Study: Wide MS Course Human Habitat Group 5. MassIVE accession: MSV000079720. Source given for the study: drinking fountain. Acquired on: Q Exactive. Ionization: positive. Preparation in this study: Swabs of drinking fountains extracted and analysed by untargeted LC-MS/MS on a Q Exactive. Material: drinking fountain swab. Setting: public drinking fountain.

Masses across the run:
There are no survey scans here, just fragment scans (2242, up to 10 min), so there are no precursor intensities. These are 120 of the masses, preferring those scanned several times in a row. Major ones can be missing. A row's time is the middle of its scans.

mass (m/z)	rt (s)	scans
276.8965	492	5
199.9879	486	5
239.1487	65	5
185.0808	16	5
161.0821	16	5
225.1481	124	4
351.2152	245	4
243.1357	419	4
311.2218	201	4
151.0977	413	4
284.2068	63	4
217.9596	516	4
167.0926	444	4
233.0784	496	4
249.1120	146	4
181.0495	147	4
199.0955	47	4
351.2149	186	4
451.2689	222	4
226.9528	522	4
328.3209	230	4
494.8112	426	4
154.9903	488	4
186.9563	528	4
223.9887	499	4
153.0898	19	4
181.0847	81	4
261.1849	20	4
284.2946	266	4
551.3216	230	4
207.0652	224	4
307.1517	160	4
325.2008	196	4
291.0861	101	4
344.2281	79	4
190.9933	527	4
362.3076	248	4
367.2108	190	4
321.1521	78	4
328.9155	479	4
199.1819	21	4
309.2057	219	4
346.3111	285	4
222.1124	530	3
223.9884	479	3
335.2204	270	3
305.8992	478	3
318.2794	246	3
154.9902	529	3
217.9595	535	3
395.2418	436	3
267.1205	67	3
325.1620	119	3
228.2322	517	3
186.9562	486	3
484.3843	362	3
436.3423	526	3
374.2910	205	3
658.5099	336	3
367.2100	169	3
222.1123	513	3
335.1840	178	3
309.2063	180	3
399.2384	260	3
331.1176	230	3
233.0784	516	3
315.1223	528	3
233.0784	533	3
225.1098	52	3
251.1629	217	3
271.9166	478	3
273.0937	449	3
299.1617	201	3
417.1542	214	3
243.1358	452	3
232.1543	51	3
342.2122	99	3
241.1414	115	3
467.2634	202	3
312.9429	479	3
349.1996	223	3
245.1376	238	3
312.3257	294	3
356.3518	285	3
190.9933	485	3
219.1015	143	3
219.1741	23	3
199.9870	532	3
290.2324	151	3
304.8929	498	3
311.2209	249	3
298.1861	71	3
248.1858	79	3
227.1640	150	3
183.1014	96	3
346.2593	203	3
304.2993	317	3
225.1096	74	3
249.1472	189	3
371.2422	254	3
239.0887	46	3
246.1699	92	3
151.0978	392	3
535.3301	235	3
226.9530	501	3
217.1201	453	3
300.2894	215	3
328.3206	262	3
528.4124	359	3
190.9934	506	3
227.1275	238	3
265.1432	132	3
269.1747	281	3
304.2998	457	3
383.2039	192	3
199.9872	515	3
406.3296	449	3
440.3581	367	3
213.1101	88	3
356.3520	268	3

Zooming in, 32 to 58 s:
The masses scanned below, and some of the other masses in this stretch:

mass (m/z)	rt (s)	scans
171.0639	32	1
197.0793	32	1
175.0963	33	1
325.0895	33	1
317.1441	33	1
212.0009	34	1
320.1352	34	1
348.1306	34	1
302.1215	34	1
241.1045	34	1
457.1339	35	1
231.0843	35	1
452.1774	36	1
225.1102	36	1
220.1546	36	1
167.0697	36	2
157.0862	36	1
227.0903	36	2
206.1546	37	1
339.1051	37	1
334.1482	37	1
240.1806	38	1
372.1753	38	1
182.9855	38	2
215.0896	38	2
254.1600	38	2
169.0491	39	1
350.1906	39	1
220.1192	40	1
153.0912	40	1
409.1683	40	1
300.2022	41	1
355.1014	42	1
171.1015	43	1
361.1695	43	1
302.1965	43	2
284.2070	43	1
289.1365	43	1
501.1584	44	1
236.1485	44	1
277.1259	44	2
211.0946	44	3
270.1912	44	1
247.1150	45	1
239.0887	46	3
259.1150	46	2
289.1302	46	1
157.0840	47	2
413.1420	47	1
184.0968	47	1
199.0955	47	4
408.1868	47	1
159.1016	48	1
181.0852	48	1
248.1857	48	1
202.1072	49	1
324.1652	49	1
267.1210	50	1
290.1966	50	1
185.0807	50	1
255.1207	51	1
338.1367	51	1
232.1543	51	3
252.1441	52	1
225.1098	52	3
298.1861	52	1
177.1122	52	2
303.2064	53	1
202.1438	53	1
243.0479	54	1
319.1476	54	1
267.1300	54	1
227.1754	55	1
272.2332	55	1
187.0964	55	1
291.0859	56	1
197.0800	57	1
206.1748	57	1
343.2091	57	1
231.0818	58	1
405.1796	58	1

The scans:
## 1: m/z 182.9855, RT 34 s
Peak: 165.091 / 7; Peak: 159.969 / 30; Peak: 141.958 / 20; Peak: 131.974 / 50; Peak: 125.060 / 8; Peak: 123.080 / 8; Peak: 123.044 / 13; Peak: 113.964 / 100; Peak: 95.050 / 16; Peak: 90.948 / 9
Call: Likely inorganic or metal-containing ion. A better scan would help confirm this. Estimated probability 0.78.

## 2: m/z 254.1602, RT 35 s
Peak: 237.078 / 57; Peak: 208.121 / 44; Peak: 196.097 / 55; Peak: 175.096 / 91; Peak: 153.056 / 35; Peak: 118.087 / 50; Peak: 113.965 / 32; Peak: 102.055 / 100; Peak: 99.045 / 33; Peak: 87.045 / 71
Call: Best ion formula, uncertain: C10H24NO6+. A better scan would help confirm this.

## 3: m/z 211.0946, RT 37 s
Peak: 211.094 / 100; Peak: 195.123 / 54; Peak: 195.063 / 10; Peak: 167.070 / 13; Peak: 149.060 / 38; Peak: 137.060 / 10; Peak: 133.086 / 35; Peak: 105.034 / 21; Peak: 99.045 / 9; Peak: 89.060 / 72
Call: Fragments with one fitting formula: 133.086 C6H13O3+, 99.045 C5H7O2+, 89.060 C4H9O2+. Often a marker: 133.086 (polyethylene glycol unit), 89.060 (polyethylene glycol unit); isomers are possible. No formula scored well. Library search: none.

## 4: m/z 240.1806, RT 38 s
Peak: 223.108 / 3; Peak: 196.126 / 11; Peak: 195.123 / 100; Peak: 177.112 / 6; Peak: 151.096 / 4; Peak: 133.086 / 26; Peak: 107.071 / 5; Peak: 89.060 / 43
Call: Likely 3,6,9,12-Tetraoxatetradecan-1-ol, CCOCCOCCOCCOCCO (C10H22O5, [M+NH4]+). Estimated probability 0.73. Likely class: Organooxygen compounds.
Peak assignments:
  89.060 C4H9O2+
  107.071 C4H11O3+ loss of C6H15NO2
  151.096 C6H15O4+ loss of C4H11NO
  177.112 C8H17O4+
  195.123 C8H19O5+ loss of C2H7N
Chance of each structure for C10H22O5 [M+NH4]+:
  3,6,9,12-Tetraoxatetradecan-1-ol, CCOCCOCCOCCOCCO (73%)
  not listed (27%)

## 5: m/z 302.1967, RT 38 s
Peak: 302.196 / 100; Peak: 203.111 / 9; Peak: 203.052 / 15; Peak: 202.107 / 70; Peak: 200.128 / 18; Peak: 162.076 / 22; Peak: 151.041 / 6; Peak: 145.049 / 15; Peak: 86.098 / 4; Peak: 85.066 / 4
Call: Tentatively CC1(C)CC(OC(=O)CCC(=O)O)CC(C)(C)N1CCO (C15H27NO5, [M+H]+). A better scan would help confirm this. Estimated probability 0.65.
Peak assignments:
  145.049 C6H9O4+ loss of C9H19NO
  162.076 C6H12NO4+ loss of C9H16O
  200.128 C10H18NO3+ loss of C5H10O2
  202.107 C9H16NO4+ loss of C6H12O
  302.196 precursor
Chance of each structure for C15H27NO5 [M+H]+:
  CC1(C)CC(OC(=O)CCC(=O)O)CC(C)(C)N1CCO (65%)
  not listed (35%)

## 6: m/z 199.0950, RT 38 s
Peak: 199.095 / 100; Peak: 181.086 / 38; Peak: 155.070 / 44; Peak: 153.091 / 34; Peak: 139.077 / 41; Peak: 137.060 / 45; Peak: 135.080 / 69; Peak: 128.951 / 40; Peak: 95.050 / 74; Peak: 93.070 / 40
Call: Mass differences fit H2O to 181.086. Fragments with one fitting formula: 155.070 C8H11O3+, 135.080 C9H11O+, 95.050 C6H7O+, 93.070 C7H9+. No formula scored well. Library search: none.

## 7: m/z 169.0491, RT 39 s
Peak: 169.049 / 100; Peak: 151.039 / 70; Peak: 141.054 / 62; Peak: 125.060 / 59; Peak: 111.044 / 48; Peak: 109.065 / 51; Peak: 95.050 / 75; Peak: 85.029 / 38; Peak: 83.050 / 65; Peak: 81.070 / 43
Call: Ion formula C8H9O4+; adduct and structure open. Estimated probability 1.00.
Peak assignments:
  81.070 C6H9+ loss of C2O4
  83.050 C5H7O+ loss of C3H2O3
  85.029 C4H5O2+ loss of C4H4O2
  95.050 C6H7O+ loss of C2H2O3
  111.044 C6H7O2+ loss of C2H2O2
  125.060 C7H9O2+ loss of CO2
  141.054 C7H9O3+ loss of CO
  151.039 C8H7O3+ loss of H2O
  169.049 precursor

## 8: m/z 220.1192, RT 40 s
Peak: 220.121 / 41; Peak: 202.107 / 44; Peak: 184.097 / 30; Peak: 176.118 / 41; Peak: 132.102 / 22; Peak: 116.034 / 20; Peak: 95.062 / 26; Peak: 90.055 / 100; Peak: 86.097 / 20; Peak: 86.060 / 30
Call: Tentatively pantothenic acid, CC(C)(CO)C(O)C(=O)NCCC(=O)O (C9H17NO5, [M+H]+). Estimated probability 0.53.
Peak assignments:
  86.060 C4H8NO+ loss of C5H10O4
  86.097 C5H12N+ loss of C4H6O5
  90.055 C3H8NO2+ loss of C6H10O3
  116.034 C4H6NO3+ loss of C5H12O2
  132.102 C6H14NO2+ loss of C3H4O3
  184.097 C9H14NO3+ loss of 2 H2O
  202.107 C9H16NO4+ loss of H2O
Chance of each structure for C9H17NO5 [M+H]+:
  pantothenic acid, CC(C)(CO)C(O)C(=O)NCCC(=O)O (53%)
  3-[(3,5-dihydroxy-3-methylpentanoyl)amino]propanoic acid, CC(O)(CCO)CC(=O)NCCC(=O)O (9%)
  3-[(2,4-dihydroxy-4-methylpentanoyl)amino]propanoic acid, CC(C)(O)CC(O)C(=O)NCCC(=O)O (6%)
  not listed (32%)

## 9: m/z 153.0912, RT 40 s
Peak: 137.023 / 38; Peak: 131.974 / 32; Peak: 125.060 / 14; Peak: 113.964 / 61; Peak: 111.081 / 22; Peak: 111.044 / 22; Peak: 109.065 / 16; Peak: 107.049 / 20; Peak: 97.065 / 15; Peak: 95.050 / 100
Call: Likely formula C9H12O2 ([M+H]+, ion C9H13O2+). Estimated probability 0.70.
Peak assignments:
  95.050 C6H7O+ loss of C3H6O
  97.065 C6H9O+ loss of C3H4O
  107.049 C7H7O+ loss of C2H6O
  109.065 C7H9O+ loss of C2H4O
  111.044 C6H7O2+ loss of C3H6
  111.081 C7H11O+ loss of C2H2O
  125.060 C7H9O2+ loss of C2H4

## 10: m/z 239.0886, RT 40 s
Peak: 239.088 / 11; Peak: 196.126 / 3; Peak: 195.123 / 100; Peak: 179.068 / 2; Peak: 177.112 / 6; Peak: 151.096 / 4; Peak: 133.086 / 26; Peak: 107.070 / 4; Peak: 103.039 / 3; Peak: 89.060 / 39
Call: Ion formula C10H16NaO5+; adduct and structure open. A better scan would help confirm this. Much of the strong signal is not assigned to this ion.

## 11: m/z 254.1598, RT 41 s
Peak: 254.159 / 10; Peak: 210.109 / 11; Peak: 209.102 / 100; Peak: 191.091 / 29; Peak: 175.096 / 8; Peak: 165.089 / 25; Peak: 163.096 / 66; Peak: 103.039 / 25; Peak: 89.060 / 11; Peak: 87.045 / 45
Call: Likely formula C10H20O6 ([M+NH4]+, ion C10H24NO6+). Estimated probability 0.78.
Peak assignments:
  87.045 C4H7O2+
  89.060 C4H9O2+ loss of C6H15NO4
  103.039 C4H7O3+
  163.096 C7H15O4+ loss of C3H9NO2
  175.096 C8H15O4+
  191.091 C8H15O5+
  209.102 C8H17O6+ loss of C2H7N
  254.159 precursor

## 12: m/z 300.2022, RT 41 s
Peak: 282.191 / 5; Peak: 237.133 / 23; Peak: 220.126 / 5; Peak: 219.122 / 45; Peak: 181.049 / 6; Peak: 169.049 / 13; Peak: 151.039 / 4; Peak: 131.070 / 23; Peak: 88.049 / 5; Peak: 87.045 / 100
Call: Tentatively Hexaethylene glycol, OCCOCCOCCOCCOCCOCCO (C12H26O7, [M+NH4]+). Estimated probability 0.60.
Peak assignments:
  87.045 C4H7O2+
  131.070 C6H11O3+
  219.122 C10H19O5+
  237.133 C10H21O6+
  282.191 C12H28NO6+ loss of H2O
Chance of each structure for C12H26O7 [M+NH4]+:
  Hexaethylene glycol, OCCOCCOCCOCCOCCOCCO (60%)
  not listed (40%)

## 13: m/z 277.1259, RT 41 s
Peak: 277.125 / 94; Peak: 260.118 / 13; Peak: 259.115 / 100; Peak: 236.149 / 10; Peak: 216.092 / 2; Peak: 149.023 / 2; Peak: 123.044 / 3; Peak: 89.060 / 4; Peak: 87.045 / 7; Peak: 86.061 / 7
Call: Likely formula C10H22O7 ([M+Na]+, ion C10H22NaO7+). Estimated probability 0.76.
Peak assignments:
  87.045 C4H7O2+
  259.115 C10H20NaO6+ loss of H2O
  277.125 precursor

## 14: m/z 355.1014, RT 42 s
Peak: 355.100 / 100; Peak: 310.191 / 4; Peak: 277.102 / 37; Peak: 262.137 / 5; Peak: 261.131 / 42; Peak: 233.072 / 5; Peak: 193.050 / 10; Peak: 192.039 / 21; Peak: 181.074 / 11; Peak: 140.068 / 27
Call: Mass differences fit C6H10O5 to 193.050. No formula scored well. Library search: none.

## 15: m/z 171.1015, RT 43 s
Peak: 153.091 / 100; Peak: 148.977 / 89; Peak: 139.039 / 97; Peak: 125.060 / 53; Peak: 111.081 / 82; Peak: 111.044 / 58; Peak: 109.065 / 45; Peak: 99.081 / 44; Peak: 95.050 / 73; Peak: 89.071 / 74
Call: Likely formula C9H14O3 ([M+H]+, ion C9H15O3+). Estimated probability 0.97.
Peak assignments:
  95.050 C6H7O+ loss of C3H8O2
  99.081 C6H11O+ loss of C3H4O2
  109.065 C7H9O+ loss of C2H6O2
  111.044 C6H7O2+ loss of C3H8O
  111.081 C7H11O+ loss of C2H4O2
  125.060 C7H9O2+ loss of C2H6O
  153.091 C9H13O2+ loss of H2O

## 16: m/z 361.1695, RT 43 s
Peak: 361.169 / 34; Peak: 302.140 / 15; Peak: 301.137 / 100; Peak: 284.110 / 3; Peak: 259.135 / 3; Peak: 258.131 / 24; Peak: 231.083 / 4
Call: Tentative formulas, best first: C18H25N4O2S+ 0.22. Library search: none.

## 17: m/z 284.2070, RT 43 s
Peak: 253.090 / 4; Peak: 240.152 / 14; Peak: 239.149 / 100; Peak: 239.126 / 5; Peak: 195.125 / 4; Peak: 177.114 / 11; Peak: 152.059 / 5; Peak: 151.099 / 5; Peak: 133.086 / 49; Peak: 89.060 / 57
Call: Likely formula C12H26O6 ([M+NH4]+, ion C12H30NO6+). Estimated probability 0.84. Likely class: Organooxygen compounds. A better scan would help confirm this.
Peak assignments:
  89.060 C4H9O2+
  133.086 C6H13O3+
  239.149 C10H23O6+ loss of C2H7N
Chance of each structure for C12H26O6 [M+NH4]+:
  3,6,9,12,15-Pentaoxaheptadecan-1-ol, CCOCCOCCOCCOCCOCCO (44%)
  not listed (56%)

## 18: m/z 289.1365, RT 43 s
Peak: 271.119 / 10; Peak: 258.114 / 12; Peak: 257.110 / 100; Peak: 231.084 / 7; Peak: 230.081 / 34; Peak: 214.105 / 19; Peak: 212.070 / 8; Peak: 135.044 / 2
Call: Mass differences fit CH4O to 257.110, C2H5NO2 to 214.105. No formula scored well. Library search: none.

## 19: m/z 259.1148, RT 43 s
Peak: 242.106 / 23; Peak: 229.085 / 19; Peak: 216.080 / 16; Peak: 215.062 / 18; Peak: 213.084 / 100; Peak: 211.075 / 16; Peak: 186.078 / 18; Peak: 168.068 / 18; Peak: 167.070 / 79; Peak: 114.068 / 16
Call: No formula scored well. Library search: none.

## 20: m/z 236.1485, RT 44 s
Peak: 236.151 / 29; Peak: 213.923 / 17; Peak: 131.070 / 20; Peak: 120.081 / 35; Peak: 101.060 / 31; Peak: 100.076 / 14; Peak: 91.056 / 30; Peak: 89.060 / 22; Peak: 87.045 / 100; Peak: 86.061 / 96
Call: Best ion formula, uncertain: C10H22NO5+. Estimated probability 0.58.
Peak assignments:
  86.061 C4H8NO+ loss of C6H14O4
  87.045 C4H7O2+ loss of C6H15NO3
  89.060 C4H9O2+ loss of C6H13NO3
  100.076 C5H10NO+ loss of C5H12O4
  101.060 C5H9O2+ loss of C5H13NO3
  120.081 C8H10N+
  131.070 C6H11O3+ loss of C4H11NO2
  236.151 precursor
Chance of each structure for C10H21NO5 [M+H]+:
  2-[2-(2-hydroxyethoxy)ethoxy]ethyl 4-aminobutanoate, NCCCC(=O)OCCOCCOCCO (16%)
  not listed (84%)

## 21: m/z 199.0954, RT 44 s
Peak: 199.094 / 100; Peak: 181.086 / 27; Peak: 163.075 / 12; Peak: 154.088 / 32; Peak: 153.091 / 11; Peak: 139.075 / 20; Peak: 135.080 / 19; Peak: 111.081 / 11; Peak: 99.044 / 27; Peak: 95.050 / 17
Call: Mass differences fit H2O to 181.086, 2 H2O to 163.075, C2H4O2 to 139.075, CH2O2 + H2O to 135.080. Fragments with one fitting formula: 135.080 C9H11O+, 111.081 C7H11O+, 99.044 C5H7O2+, 95.050 C6H7O+. No formula scored well. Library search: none.

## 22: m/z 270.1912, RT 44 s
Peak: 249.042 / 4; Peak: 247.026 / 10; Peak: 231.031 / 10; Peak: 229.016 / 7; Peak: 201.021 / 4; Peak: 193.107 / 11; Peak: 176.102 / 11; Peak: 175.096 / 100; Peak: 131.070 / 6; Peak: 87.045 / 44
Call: Likely formula C11H24O6 ([M+NH4]+, ion C11H28NO6+). A better scan would help confirm this. Estimated probability 0.74.
Peak assignments:
  87.045 C4H7O2+
  131.070 C6H11O3+
  175.096 C8H15O4+
  193.107 C8H17O5+

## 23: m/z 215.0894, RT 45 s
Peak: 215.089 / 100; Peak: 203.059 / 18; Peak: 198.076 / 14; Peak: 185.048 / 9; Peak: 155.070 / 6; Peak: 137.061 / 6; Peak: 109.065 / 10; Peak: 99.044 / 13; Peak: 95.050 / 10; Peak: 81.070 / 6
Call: Best ion formula, uncertain: C8H16NaO5+. The call may need more than this one scan.

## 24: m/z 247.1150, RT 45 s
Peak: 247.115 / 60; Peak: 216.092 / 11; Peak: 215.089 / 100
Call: Best ion formula, uncertain: C9H20NaO6+. Estimated probability 0.79.
Peak assignments:
  215.089 C8H16NaO5+ loss of CH4O
  247.115 precursor

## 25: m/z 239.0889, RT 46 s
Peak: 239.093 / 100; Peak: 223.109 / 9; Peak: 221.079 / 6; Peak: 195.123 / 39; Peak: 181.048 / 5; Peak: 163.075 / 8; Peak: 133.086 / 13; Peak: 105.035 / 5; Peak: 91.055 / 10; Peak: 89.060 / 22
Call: Mass differences fit H2O to 221.079. Fragments with one fitting formula: 133.086 C6H13O3+, 89.060 C4H9O2+. Often a marker: 133.086 (polyethylene glycol unit), 89.060 (polyethylene glycol unit); isomers are possible. No formula scored well. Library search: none.

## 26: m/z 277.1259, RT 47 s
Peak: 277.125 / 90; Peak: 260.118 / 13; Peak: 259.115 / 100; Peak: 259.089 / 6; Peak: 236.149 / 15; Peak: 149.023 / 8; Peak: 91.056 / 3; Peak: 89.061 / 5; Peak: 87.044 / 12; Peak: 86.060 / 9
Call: Mass differences fit H2O to 259.115. Fragments with one fitting formula: 87.044 C4H7O2+, 86.060 C4H8NO+. Tentative formulas, best first: C16H21O2S+ 0.15. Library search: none.

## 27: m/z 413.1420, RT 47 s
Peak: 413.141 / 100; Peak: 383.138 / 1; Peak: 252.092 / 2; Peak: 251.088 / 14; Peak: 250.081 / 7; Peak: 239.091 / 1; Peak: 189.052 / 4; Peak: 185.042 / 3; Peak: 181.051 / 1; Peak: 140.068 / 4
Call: Likely formula C17H26O10 ([M+Na]+, ion C17H26NaO10+). Estimated probability 0.99.
Peak assignments:
  185.042 C6H10NaO5+
  189.052 C9H10NaO3+
  250.081 C11H15NaO5+•
  251.088 C11H16NaO5+ loss of C6H10O5
  413.141 precursor
Chance of each structure for C17H26O10 [M+Na]+:
  COc1cc(CC(O)CO)cc(OC)c1OC1OC(CO)C(O)C(O)C1O (48%)
  not listed (52%)

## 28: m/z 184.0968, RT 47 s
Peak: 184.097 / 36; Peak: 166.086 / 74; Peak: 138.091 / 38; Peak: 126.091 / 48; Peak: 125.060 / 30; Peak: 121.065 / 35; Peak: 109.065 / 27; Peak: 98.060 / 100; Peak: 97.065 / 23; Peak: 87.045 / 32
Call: Ion formula C9H14NO3+; adduct and structure open. Estimated probability 0.99.
Peak assignments:
  87.045 C4H7O2+ loss of C5H7NO
  97.065 C6H9O+ loss of C3H5NO2
  98.060 C5H8NO+ loss of C4H6O2
  109.065 C7H9O+ loss of C2H5NO2
  121.065 C8H9O+ loss of CH5NO2
  125.060 C7H9O2+ loss of C2H5NO
  126.091 C7H12NO+ loss of C2H2O2
  138.091 C8H12NO+ loss of CH2O2
  166.086 C9H12NO2+ loss of H2O
  184.097 precursor

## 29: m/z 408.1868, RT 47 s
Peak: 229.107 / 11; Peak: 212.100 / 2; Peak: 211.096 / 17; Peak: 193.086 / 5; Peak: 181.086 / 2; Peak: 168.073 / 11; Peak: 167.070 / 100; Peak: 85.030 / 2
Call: Comes out with scan 27, and the two masses fit one molecule, C17H26O10, as [M+Na]+ there and [M+NH4]+ here. [M+NH4]+ of C17H26O10; a weak lead is COc1cc(CC(O)CO)cc(OC)c1OC1OC(CO)C(O)C(O)C1O or something close to it. Estimated probability 0.53.
Peak assignments:
  167.070 C9H11O3+
  193.086 C11H13O3+
  211.096 C11H15O4+ loss of C6H15NO6
  229.107 C11H17O5+ loss of C6H13NO5

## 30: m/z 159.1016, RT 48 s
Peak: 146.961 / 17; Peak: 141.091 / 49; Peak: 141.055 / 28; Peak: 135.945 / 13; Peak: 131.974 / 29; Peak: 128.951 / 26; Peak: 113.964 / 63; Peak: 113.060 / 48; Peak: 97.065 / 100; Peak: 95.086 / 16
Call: Likely formula C8H14O3 ([M+H]+, ion C8H15O3+). Estimated probability 0.94.
Peak assignments:
  95.086 C7H11+ loss of CH2O2 + H2O
  97.065 C6H9O+ loss of C2H6O2
  113.060 C6H9O2+ loss of C2H6O
  141.091 C8H13O2+ loss of H2O

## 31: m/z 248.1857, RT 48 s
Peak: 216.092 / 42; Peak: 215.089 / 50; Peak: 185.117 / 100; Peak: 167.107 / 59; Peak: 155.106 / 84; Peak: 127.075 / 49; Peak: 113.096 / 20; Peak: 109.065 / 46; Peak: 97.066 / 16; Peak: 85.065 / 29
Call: Likely formula C12H22O4 ([M+NH4]+, ion C12H26NO4+). Estimated probability 0.80.
Peak assignments:
  85.065 C5H9O+ loss of C7H17NO3
  109.065 C7H9O+
  113.096 C7H13O+ loss of C5H13NO3
  127.075 C7H11O2+
  155.106 C9H15O2+
  167.107 C10H15O2+
  185.117 C10H17O3+

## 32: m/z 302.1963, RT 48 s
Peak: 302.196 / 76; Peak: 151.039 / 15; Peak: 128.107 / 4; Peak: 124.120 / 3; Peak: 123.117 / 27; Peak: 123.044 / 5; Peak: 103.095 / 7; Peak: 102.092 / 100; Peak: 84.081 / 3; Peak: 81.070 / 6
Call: Likely CC1(C)CC(OC(=O)CCC(=O)O)CC(C)(C)N1CCO (C15H27NO5, [M+H]+). Estimated probability 0.71.
Peak assignments:
  81.070 C6H9+
  102.092 C5H12NO+
  123.044 C7H7O2+
  123.117 C9H15+ loss of C6H13NO5
  151.039 C8H7O3+
  302.196 precursor
Chance of each structure for C15H27NO5 [M+H]+:
  CC1(C)CC(OC(=O)CCC(=O)O)CC(C)(C)N1CCO (71%)
  not listed (29%)

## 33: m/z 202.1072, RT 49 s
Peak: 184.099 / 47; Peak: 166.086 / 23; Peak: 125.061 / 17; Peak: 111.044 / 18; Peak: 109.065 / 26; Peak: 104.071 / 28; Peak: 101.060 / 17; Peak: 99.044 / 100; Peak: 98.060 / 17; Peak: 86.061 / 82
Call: Ion formula C9H16NO4+; adduct and structure open. Possibly formed in the source. Estimated probability 1.00.
Peak assignments:
  86.061 C4H8NO+ loss of C5H8O3
  98.060 C5H8NO+ loss of C4H8O3
  99.044 C5H7O2+ loss of C4H9NO2
  101.060 C5H9O2+ loss of C4H7NO2
  104.071 C4H10NO2+ loss of C5H6O2
  109.065 C7H9O+ loss of C2H7NO3
  111.044 C6H7O2+ loss of C3H9NO2
  166.086 C9H12NO2+ loss of 2 H2O

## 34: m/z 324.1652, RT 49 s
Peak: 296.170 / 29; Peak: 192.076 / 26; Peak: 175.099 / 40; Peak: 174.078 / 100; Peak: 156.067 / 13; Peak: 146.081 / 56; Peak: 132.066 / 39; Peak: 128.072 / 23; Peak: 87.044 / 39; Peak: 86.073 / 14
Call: Mass differences fit CO to 296.170. Fragments with one fitting formula: 146.081 C6H12NO3+, 132.066 C5H10NO3+, 87.044 C4H7O2+. No formula scored well. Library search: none.

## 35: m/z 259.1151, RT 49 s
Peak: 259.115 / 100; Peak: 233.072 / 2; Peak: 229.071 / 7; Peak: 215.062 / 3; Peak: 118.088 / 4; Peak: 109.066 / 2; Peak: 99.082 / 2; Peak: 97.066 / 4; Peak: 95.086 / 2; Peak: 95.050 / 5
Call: No formula scored well. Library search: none.

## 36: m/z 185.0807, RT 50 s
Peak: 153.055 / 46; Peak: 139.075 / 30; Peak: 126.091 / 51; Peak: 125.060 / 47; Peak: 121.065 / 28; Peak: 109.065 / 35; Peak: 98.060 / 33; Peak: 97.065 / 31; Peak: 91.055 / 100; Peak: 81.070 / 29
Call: Ion formula C9H13O4+; adduct and structure open. Estimated probability 1.00.
Peak assignments:
  81.070 C6H9+ loss of C3H4O4
  91.055 C7H7+ loss of C2H6O4
  97.065 C6H9O+ loss of C3H4O3
  109.065 C7H9O+ loss of C2H4O3
  121.065 C8H9O+ loss of CH2O2 + H2O
  125.060 C7H9O2+ loss of C2H4O2
  139.075 C8H11O2+ loss of CH2O2
  153.055 C8H9O3+ loss of CH4O

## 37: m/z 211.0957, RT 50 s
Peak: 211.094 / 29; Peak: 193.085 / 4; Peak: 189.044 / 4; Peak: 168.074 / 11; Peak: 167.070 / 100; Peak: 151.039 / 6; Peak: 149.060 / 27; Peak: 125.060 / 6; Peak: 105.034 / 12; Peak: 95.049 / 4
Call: Likely formula C11H14O4 ([M+H]+, ion C11H15O4+). A better scan would help confirm this. Estimated probability 0.86.
Peak assignments:
  95.049 C6H7O+ loss of C5H8O3
  105.034 C7H5O+ loss of C4H10O3
  125.060 C7H9O2+ loss of C4H6O2
  149.060 C9H9O2+ loss of C2H6O2
  151.039 C8H7O3+ loss of C3H8O
  167.070 C9H11O3+ loss of C2H4O
  193.085 C11H13O3+ loss of H2O

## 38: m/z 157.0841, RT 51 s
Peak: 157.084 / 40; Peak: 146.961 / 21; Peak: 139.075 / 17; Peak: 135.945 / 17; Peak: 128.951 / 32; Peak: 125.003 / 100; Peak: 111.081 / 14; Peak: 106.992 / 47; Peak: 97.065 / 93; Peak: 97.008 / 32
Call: Best ion formula, uncertain: C6H14NaO3+. The call may need more than this one scan. Much of the strong signal is not assigned to this ion.

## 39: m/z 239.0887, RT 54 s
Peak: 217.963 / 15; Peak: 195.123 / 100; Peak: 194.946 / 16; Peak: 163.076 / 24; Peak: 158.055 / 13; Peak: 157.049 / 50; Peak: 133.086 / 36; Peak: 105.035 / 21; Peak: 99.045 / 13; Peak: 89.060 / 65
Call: Fragments with one fitting formula: 133.086 C6H13O3+, 89.060 C4H9O2+. Often a marker: 133.086 (polyethylene glycol unit), 89.060 (polyethylene glycol unit); isomers are possible. No formula scored well. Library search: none.

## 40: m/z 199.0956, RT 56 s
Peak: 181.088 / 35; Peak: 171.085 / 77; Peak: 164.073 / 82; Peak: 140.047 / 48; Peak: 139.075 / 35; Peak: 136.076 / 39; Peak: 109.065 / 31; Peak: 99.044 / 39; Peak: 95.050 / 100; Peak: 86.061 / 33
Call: Ion formula C10H15O4+; adduct and structure open. A better scan would help confirm this.

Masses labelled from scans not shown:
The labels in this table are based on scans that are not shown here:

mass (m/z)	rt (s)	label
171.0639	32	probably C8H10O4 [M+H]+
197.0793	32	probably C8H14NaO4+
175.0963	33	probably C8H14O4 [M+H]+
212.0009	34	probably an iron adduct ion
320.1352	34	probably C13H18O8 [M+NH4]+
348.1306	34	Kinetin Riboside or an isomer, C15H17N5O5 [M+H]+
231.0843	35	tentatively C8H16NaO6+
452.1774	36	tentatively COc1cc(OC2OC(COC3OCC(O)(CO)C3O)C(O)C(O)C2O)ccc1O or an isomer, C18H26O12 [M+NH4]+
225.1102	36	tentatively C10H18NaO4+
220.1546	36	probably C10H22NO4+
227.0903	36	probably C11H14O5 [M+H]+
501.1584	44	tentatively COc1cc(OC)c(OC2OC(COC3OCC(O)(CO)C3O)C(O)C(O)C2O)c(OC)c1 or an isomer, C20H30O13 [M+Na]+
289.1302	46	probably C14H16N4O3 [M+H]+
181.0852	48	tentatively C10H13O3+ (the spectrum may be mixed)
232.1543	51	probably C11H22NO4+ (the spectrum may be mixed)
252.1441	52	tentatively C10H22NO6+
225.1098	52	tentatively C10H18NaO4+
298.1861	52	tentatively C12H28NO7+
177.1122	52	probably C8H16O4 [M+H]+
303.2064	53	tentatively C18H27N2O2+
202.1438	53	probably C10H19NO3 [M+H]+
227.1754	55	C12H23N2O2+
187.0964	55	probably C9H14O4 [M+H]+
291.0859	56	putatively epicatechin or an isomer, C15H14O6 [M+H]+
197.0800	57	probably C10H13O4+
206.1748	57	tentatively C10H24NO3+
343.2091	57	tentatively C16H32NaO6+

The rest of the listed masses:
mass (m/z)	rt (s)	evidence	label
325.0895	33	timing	probably [M+Na]+ of the molecule that gives 320.1352 (C13H18O8)
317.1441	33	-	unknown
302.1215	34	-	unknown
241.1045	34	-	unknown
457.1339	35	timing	probably [M+Na]+ of the molecule that gives 452.1774 (C18H26O12)
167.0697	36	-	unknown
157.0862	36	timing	probably [M+H-H2O]+ of the molecule that gives 175.0963 (C8H14O4)
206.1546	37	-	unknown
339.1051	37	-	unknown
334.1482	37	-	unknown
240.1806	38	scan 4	likely 3,6,9,12-Tetraoxatetradecan-1-ol, C10H22O5 [M+NH4]+, usually a lab contaminant
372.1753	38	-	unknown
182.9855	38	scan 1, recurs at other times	probably an inorganic or metal-containing ion (perhaps background, or a peak's tail)
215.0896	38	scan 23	tentatively C8H16NaO5+
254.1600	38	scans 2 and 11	probably C10H20O6 [M+NH4]+
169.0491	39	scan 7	C8H9O4+
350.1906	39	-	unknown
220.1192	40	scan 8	tentatively pantothenic acid, C9H17NO5 [M+H]+
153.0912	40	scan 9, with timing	probably [M+H-H2O]+ of the molecule that gives 171.1015 (C9H14O3)
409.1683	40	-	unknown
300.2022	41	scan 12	tentatively Hexaethylene glycol, C12H26O7 [M+NH4]+, usually a lab contaminant
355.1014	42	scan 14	unknown
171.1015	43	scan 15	probably C9H14O3 [M+H]+
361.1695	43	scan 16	unknown
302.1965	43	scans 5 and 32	likely CC1(C)CC(OC(=O)CCC(=O)O)CC(C)(C)N1CCO, C15H27NO5 [M+H]+, usually a lab contaminant
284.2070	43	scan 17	probably C12H26O6 [M+NH4]+
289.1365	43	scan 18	unknown
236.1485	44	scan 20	tentatively C10H22NO5+
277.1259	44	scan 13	probably C10H22O7 [M+Na]+
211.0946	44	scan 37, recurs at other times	probably C11H14O4 [M+H]+ (perhaps background, or a peak's tail)
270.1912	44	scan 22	probably C11H24O6 [M+NH4]+
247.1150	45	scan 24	tentatively C9H20NaO6+
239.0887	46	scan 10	probably C10H16NaO5+ (the spectrum may be mixed)
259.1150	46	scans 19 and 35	unknown
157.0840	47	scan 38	tentatively C6H14NaO3+ (the spectrum may be mixed)
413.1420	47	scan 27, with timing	probably [M+Na]+ of the molecule that gives 408.1868 (tentatively COc1cc(CC(O)CO)cc(OC)c1OC1OC(CO)C(O)C(O)C1O or an isomer)
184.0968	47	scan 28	C9H14NO3+
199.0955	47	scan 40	probably C10H15O4+
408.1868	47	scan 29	tentatively COc1cc(CC(O)CO)cc(OC)c1OC1OC(CO)C(O)C(O)C1O or an isomer, C17H26O10 [M+NH4]+
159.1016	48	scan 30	probably C8H14O3 [M+H]+
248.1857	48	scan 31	probably C12H22O4 [M+NH4]+
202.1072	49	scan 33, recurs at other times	C9H16NO4+ (perhaps background, or a peak's tail)
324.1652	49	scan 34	unknown
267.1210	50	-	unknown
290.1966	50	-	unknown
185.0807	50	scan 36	C9H13O4+
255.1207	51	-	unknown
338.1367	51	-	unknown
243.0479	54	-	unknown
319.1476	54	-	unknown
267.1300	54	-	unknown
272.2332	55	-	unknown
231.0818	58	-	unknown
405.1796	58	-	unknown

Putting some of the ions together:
- At 33 s, 2 masses probably come from one molecule, C8H14O4: 175.0963 [M+H]+ and 157.0862 [M+H-H2O]+.
- At 34 s, 2 masses probably come from one molecule, C13H18O8: 320.1352 [M+NH4]+ and 325.0895 [M+Na]+.
- At 36 s, 2 masses probably come from one molecule, tentatively COc1cc(OC2OC(COC3OCC(O)(CO)C3O)C(O)C(O)C2O)ccc1O or an isomer (C18H26O12): 452.1774 [M+NH4]+ and 457.1339 [M+Na]+.
- At 43 s, 2 masses probably come from one molecule, C9H14O3: 171.1015 [M+H]+ and 153.0912 [M+H-H2O]+.
- At 47 s, 2 masses probably come from one molecule, tentatively COc1cc(CC(O)CO)cc(OC)c1OC1OC(CO)C(O)C(O)C1O or an isomer (C17H26O10): 408.1868 [M+NH4]+ and 413.1420 [M+Na]+.